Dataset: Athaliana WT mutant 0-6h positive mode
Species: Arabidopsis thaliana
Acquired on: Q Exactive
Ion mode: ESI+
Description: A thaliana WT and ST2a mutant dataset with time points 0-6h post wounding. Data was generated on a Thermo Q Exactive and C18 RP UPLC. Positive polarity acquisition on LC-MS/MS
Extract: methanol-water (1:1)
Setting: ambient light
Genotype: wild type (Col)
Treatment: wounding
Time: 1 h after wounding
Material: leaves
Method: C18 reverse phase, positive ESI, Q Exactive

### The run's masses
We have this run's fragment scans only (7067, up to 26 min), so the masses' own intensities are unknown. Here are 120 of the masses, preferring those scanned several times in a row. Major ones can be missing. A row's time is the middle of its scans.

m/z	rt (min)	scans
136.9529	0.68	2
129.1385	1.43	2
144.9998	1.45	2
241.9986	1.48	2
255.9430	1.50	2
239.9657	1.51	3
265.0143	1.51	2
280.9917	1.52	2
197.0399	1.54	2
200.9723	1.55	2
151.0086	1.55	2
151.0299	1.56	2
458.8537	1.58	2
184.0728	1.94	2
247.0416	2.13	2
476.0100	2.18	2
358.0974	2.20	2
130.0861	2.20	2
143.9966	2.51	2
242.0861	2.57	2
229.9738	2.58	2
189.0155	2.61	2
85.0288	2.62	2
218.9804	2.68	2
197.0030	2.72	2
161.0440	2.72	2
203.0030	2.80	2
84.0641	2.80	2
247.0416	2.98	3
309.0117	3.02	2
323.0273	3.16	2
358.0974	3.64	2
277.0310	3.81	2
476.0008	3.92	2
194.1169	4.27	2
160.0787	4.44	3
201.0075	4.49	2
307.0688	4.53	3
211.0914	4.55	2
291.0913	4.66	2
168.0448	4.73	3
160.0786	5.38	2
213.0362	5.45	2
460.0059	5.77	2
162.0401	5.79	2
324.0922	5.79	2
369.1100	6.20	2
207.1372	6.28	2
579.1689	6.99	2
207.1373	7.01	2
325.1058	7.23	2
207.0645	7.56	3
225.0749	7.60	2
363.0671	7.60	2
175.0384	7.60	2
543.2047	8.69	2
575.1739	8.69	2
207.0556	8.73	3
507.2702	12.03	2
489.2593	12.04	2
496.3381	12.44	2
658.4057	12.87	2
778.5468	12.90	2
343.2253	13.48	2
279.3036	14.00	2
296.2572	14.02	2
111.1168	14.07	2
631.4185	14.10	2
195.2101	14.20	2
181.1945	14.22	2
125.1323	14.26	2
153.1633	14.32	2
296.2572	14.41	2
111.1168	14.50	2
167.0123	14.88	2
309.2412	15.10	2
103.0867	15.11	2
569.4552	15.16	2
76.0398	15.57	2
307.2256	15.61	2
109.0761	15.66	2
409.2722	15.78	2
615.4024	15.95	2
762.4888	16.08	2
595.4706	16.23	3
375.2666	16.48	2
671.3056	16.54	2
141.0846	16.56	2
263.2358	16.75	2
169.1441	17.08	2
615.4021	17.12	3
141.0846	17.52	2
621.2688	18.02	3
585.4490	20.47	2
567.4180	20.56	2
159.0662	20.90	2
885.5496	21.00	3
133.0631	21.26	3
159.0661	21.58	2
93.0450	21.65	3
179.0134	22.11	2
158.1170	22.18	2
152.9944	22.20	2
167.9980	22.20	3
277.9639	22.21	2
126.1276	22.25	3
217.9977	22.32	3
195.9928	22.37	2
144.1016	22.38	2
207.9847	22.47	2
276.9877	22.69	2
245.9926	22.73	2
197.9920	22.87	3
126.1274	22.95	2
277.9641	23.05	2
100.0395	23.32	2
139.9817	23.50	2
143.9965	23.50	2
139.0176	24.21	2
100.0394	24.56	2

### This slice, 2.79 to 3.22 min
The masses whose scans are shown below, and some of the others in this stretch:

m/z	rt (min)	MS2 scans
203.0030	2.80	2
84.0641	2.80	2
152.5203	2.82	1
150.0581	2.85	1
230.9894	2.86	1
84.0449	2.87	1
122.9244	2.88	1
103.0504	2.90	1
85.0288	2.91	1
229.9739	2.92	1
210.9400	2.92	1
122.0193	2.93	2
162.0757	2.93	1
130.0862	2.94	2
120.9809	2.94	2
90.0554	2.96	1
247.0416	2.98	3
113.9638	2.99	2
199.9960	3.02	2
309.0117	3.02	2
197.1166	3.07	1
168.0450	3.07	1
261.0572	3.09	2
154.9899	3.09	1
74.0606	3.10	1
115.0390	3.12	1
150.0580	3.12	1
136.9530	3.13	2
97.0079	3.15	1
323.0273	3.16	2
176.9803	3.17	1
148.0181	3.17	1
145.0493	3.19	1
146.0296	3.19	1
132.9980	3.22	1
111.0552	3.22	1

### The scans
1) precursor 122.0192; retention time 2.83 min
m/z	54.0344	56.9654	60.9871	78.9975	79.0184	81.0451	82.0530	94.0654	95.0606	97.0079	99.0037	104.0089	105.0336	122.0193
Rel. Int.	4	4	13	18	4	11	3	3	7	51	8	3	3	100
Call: No confident formula. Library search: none.

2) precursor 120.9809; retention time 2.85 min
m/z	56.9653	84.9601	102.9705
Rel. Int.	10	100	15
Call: Reads as inorganic or metal-containing ion. Confidence 0.80.

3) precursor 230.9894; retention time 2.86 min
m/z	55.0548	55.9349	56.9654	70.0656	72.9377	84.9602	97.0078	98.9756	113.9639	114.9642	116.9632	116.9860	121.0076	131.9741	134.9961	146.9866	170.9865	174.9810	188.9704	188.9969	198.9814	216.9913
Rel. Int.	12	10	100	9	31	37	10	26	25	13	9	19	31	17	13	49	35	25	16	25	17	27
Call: Reads as inorganic or metal-containing ion. Confidence 0.80.

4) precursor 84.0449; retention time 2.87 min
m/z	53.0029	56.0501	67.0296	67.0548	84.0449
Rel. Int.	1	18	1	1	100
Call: Ion formula probably C4H6NO+. Confidence 0.83.
Peak formulas, by exact mass:
  m/z 84.0449 C4H6NO+ (precursor)
  m/z 56.0501 C3H6N+ (loss of CO)
  m/z 53.0029 C3HO+ (loss of CH5N)

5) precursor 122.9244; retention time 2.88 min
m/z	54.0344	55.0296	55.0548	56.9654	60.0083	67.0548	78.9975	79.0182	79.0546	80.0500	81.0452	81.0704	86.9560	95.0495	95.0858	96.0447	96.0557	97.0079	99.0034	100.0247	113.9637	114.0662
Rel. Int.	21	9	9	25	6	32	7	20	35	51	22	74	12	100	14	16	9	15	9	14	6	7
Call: No confident formula. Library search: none.

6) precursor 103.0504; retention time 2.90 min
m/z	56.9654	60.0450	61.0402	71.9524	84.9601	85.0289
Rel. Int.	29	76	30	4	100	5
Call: Mass differences fit C2H2O to 61.0402, HNCO to 60.0450. Small ions: 60.0450 C2H6NO+. No confident formula. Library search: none.

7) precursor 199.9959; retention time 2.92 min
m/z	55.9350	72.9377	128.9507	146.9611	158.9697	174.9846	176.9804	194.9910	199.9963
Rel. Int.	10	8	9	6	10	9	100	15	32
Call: Reads as inorganic or metal-containing ion. Confidence 0.80.

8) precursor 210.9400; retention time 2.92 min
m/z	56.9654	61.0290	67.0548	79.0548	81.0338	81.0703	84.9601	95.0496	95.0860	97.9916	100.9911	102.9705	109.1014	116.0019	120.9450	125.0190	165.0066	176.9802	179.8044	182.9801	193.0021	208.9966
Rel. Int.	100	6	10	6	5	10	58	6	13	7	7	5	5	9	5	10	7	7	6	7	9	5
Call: No confident formula. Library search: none.

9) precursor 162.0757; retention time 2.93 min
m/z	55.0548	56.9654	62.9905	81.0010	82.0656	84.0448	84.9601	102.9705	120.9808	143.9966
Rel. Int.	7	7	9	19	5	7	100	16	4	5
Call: Composition C6H12NO4+; not identified further. Much of the strong signal is not assigned to this ion.

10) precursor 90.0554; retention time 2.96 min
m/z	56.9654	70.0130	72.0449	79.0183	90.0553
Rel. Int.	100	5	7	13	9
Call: Ion formula probably C3H8NO2+. Much of the strong signal is not assigned to this ion.

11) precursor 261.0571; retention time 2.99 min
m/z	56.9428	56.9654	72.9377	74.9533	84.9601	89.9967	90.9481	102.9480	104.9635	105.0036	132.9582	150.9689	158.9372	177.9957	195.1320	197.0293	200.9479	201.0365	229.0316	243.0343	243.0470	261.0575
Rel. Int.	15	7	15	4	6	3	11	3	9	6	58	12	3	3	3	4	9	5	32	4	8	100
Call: Likely formula C8H14O8 ([M+Na]+, ion C8H14NaO8+).

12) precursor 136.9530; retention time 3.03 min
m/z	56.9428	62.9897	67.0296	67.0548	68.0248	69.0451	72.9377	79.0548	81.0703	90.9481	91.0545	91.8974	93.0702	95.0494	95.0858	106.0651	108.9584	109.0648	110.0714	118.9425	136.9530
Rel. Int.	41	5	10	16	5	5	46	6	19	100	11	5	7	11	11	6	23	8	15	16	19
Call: Reads as inorganic or metal-containing ion. Confidence 0.80.

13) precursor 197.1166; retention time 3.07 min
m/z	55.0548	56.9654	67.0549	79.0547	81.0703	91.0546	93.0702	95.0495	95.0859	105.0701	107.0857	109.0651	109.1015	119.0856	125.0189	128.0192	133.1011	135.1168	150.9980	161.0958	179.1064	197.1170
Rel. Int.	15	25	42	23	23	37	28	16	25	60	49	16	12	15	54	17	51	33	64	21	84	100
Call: Likely formula C11H16O3 ([M+H]+, ion C11H17O3+). Confidence 0.88.
Peak formulas, by exact mass:
  m/z 197.1170 C11H17O3+ (precursor)
  m/z 179.1064 C11H15O2+ (loss of H2O)
  m/z 161.0958 C11H13O+ (loss of 2 H2O)
  m/z 135.1168 C10H15+ (loss of CH2O3)
  m/z 133.1011 C10H13+ (loss of CH2O2 + H2O)
  m/z 119.0856 C9H11+ (loss of C2H6O3)
  m/z 109.1015 C8H13+ (loss of C3H4O3)
  m/z 109.0651 C7H9O+ (loss of C4H8O2)
  m/z 107.0857 C8H11+ (loss of C3H6O3)
  m/z 105.0701 C8H9+ (loss of C3H8O3)
  m/z 95.0859 C7H11+
  m/z 95.0495 C6H7O+
  m/z 93.0702 C7H9+
  m/z 91.0546 C7H7+
  m/z 81.0703 C6H9+
  m/z 79.0547 C6H7+
  m/z 67.0549 C5H7+
  m/z 55.0548 C4H7+
Ranked candidates for C11H16O3 [M+H]+:
  Loliolide, CC1(C)CC(O)CC2(C)OC(=O)C=C12, p=0.27
  8-ethyl-9-hydroxy-4-oxatricyclo[5.2.1.02,6]decan-3-one, CCC1C(O)C2CC1C1COC(=O)C21, p=0.05
  2-hydroxy-8-methyl-10-oxatricyclo[5.4.0.04,8]undecan-9-one, CC12C(=O)OCC3C(O)CC1CCC32, p=0.04
  8-hydroxy-5,5-dimethyl-4-oxatricyclo[5.2.1.02,6]decan-3-one, CC1(C)OC(=O)C2C3CC(O)C(C3)C21, p=0.03
  other, p=0.61

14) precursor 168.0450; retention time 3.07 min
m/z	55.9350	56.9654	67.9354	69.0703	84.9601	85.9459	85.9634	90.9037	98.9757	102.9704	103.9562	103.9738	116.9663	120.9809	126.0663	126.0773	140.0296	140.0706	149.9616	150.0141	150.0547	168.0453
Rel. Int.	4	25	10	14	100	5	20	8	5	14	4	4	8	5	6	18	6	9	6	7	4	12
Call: Ion formula probably C6H11NNaOS+. Confidence 0.67.
Peak formulas, by exact mass:
  m/z 168.0453 C6H11NNaOS+ (precursor)
  m/z 69.0703 C5H9+ (loss of CH2NNaOS)
Ranked candidates for C6H11NOS [M+Na]+:
  5-methylsulfinylpentyl nitrile, C[S+]([O-])CCCCC#N, p=0.42
  other, p=0.58

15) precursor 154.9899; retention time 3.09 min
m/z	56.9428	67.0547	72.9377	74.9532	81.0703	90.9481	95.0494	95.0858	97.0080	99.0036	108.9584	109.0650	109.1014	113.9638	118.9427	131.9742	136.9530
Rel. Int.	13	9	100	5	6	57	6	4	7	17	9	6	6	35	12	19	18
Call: Likely iron adduct ion: FeC4H7N2O+. Confidence 0.97.

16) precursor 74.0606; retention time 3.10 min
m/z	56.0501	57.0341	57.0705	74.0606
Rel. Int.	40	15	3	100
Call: Ion formula probably C3H8NO+. Confidence 0.89.
Peak formulas, by exact mass:
  m/z 74.0606 C3H8NO+ (precursor)
  m/z 57.0341 C3H5O+ (loss of NH3)
  m/z 56.0501 C3H6N+ (loss of H2O)
Ranked candidates for C3H7NO [M+H]+:
  2-aminoprop-2-en-1-ol, C=C(N)CO, p=0.15
  N-Methylacetamide, CNC(C)=O, p=0.11
  Propanamide, CCC(N)=O, p=0.09
  3-aminoprop-2-en-1-ol, NC=CCO, p=0.08
  Aminoacetone, CC(=O)CN, p=0.07
  other, p=0.50

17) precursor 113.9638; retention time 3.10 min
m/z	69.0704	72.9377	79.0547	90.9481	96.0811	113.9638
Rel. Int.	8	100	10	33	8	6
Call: Likely iron adduct ion: FeC2H4NO+. Confidence 0.97.

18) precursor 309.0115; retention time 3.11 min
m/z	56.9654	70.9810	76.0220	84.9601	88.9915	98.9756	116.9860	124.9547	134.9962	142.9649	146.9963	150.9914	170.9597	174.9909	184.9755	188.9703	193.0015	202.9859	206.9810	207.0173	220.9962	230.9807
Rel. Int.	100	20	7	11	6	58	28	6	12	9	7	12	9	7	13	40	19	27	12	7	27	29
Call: Reads as inorganic or metal-containing ion. Confidence 0.80.

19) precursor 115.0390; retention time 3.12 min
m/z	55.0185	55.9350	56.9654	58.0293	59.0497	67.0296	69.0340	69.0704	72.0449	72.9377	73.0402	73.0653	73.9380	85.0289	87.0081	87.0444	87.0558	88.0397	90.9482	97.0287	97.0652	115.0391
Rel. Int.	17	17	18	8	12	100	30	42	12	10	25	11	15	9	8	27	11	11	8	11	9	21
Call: Likely formula C5H6O3 ([M+H]+, ion C5H7O3+). Much of the strong signal is not assigned to this ion.

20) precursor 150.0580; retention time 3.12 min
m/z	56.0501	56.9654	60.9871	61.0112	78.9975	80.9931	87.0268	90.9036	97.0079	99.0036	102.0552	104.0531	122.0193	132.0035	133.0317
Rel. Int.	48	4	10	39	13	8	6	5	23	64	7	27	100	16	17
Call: Composition C5H12NO2S+; not identified further. Much of the strong signal is not assigned to this ion.

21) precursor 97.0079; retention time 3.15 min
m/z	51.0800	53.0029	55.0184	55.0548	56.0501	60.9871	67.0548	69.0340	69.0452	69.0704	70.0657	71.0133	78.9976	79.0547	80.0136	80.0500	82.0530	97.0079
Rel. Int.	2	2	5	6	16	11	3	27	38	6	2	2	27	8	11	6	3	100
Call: Mass differences fit H2O to 78.9976, 2 H2O to 60.9871. No confident formula. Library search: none.

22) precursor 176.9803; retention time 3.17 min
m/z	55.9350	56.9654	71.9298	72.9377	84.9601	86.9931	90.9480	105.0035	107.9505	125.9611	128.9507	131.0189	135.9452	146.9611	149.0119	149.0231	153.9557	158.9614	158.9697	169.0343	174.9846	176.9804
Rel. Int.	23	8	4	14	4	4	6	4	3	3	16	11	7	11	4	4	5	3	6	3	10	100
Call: Reads as inorganic or metal-containing ion. Confidence 0.80.

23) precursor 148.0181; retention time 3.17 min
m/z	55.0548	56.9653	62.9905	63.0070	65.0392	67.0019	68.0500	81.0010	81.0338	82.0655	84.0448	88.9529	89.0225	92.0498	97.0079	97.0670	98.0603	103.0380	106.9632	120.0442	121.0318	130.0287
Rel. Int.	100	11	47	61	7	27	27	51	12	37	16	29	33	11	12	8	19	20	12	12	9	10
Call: Small ions: 84.0448 C4H6NO+, 81.0338 C5H5O+, 68.0500 C4H6N+, 65.0392 C5H5+, 55.0548 C4H7+. Commonly read as 84.0448 (glutamate or glutamine fragment), though other structures fit. No confident formula. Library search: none.

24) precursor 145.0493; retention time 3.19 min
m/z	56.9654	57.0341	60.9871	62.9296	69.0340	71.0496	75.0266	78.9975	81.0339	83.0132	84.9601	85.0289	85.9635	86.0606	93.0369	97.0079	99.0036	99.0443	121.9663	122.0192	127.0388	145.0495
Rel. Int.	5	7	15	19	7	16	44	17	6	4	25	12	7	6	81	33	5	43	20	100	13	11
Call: Composition C6H9O4+; not identified further. Much of the strong signal is not assigned to this ion.

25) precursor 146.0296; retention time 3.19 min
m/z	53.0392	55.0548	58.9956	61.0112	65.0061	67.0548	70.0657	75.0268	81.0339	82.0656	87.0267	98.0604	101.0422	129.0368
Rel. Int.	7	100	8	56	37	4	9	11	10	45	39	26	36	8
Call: Small ions: 55.0548 C4H7+, 53.0392 C4H5+. No confident formula. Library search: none.

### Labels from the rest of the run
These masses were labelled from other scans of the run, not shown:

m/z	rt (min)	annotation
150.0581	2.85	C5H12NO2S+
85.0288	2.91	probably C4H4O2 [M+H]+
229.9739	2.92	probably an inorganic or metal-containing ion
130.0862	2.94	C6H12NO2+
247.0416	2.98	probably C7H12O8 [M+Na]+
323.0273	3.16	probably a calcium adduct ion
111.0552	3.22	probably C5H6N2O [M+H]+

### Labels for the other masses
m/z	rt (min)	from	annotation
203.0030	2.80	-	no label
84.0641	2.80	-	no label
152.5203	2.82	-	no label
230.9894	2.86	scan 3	probably an inorganic or metal-containing ion
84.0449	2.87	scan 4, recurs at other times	tentatively C4H6NO+ (perhaps background, or a peak's tail)
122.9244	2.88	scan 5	no label
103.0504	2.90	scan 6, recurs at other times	no label (perhaps background, or a peak's tail)
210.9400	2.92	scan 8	no label
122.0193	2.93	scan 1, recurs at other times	no label (perhaps background, or a peak's tail)
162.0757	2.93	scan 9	probably C6H12NO4+ (the spectrum may be mixed)
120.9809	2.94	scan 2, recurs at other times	probably an inorganic or metal-containing ion (perhaps background, or a peak's tail)
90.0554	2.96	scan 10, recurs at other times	tentatively C3H8NO2+ (the spectrum may be mixed) (perhaps background, or a peak's tail)
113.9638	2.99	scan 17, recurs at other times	probably an iron adduct ion (perhaps background, or a peak's tail)
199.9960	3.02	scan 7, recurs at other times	probably an inorganic or metal-containing ion (perhaps background, or a peak's tail)
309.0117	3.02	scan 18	probably an inorganic or metal-containing ion
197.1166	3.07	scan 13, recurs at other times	probably C11H16O3 [M+H]+ (perhaps background, or a peak's tail)
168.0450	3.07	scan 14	tentatively C6H11NNaOS+
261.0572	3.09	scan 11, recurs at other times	probably C8H14O8 [M+Na]+ (perhaps background, or a peak's tail)
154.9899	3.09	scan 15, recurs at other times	probably an iron adduct ion (perhaps background, or a peak's tail)
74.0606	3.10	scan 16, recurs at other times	tentatively C3H8NO+ (perhaps background, or a peak's tail)
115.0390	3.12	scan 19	probably C5H6O3 [M+H]+ (the spectrum may be mixed)
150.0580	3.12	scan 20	probably C5H12NO2S+ (the spectrum may be mixed)
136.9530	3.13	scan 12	probably an inorganic or metal-containing ion
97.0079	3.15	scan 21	no label
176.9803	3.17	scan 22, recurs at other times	probably an inorganic or metal-containing ion (perhaps background, or a peak's tail)
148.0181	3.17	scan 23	no label
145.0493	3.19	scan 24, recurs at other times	probably C6H9O4+ (the spectrum may be mixed) (perhaps background, or a peak's tail)
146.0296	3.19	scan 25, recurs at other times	no label (perhaps background, or a peak's tail)
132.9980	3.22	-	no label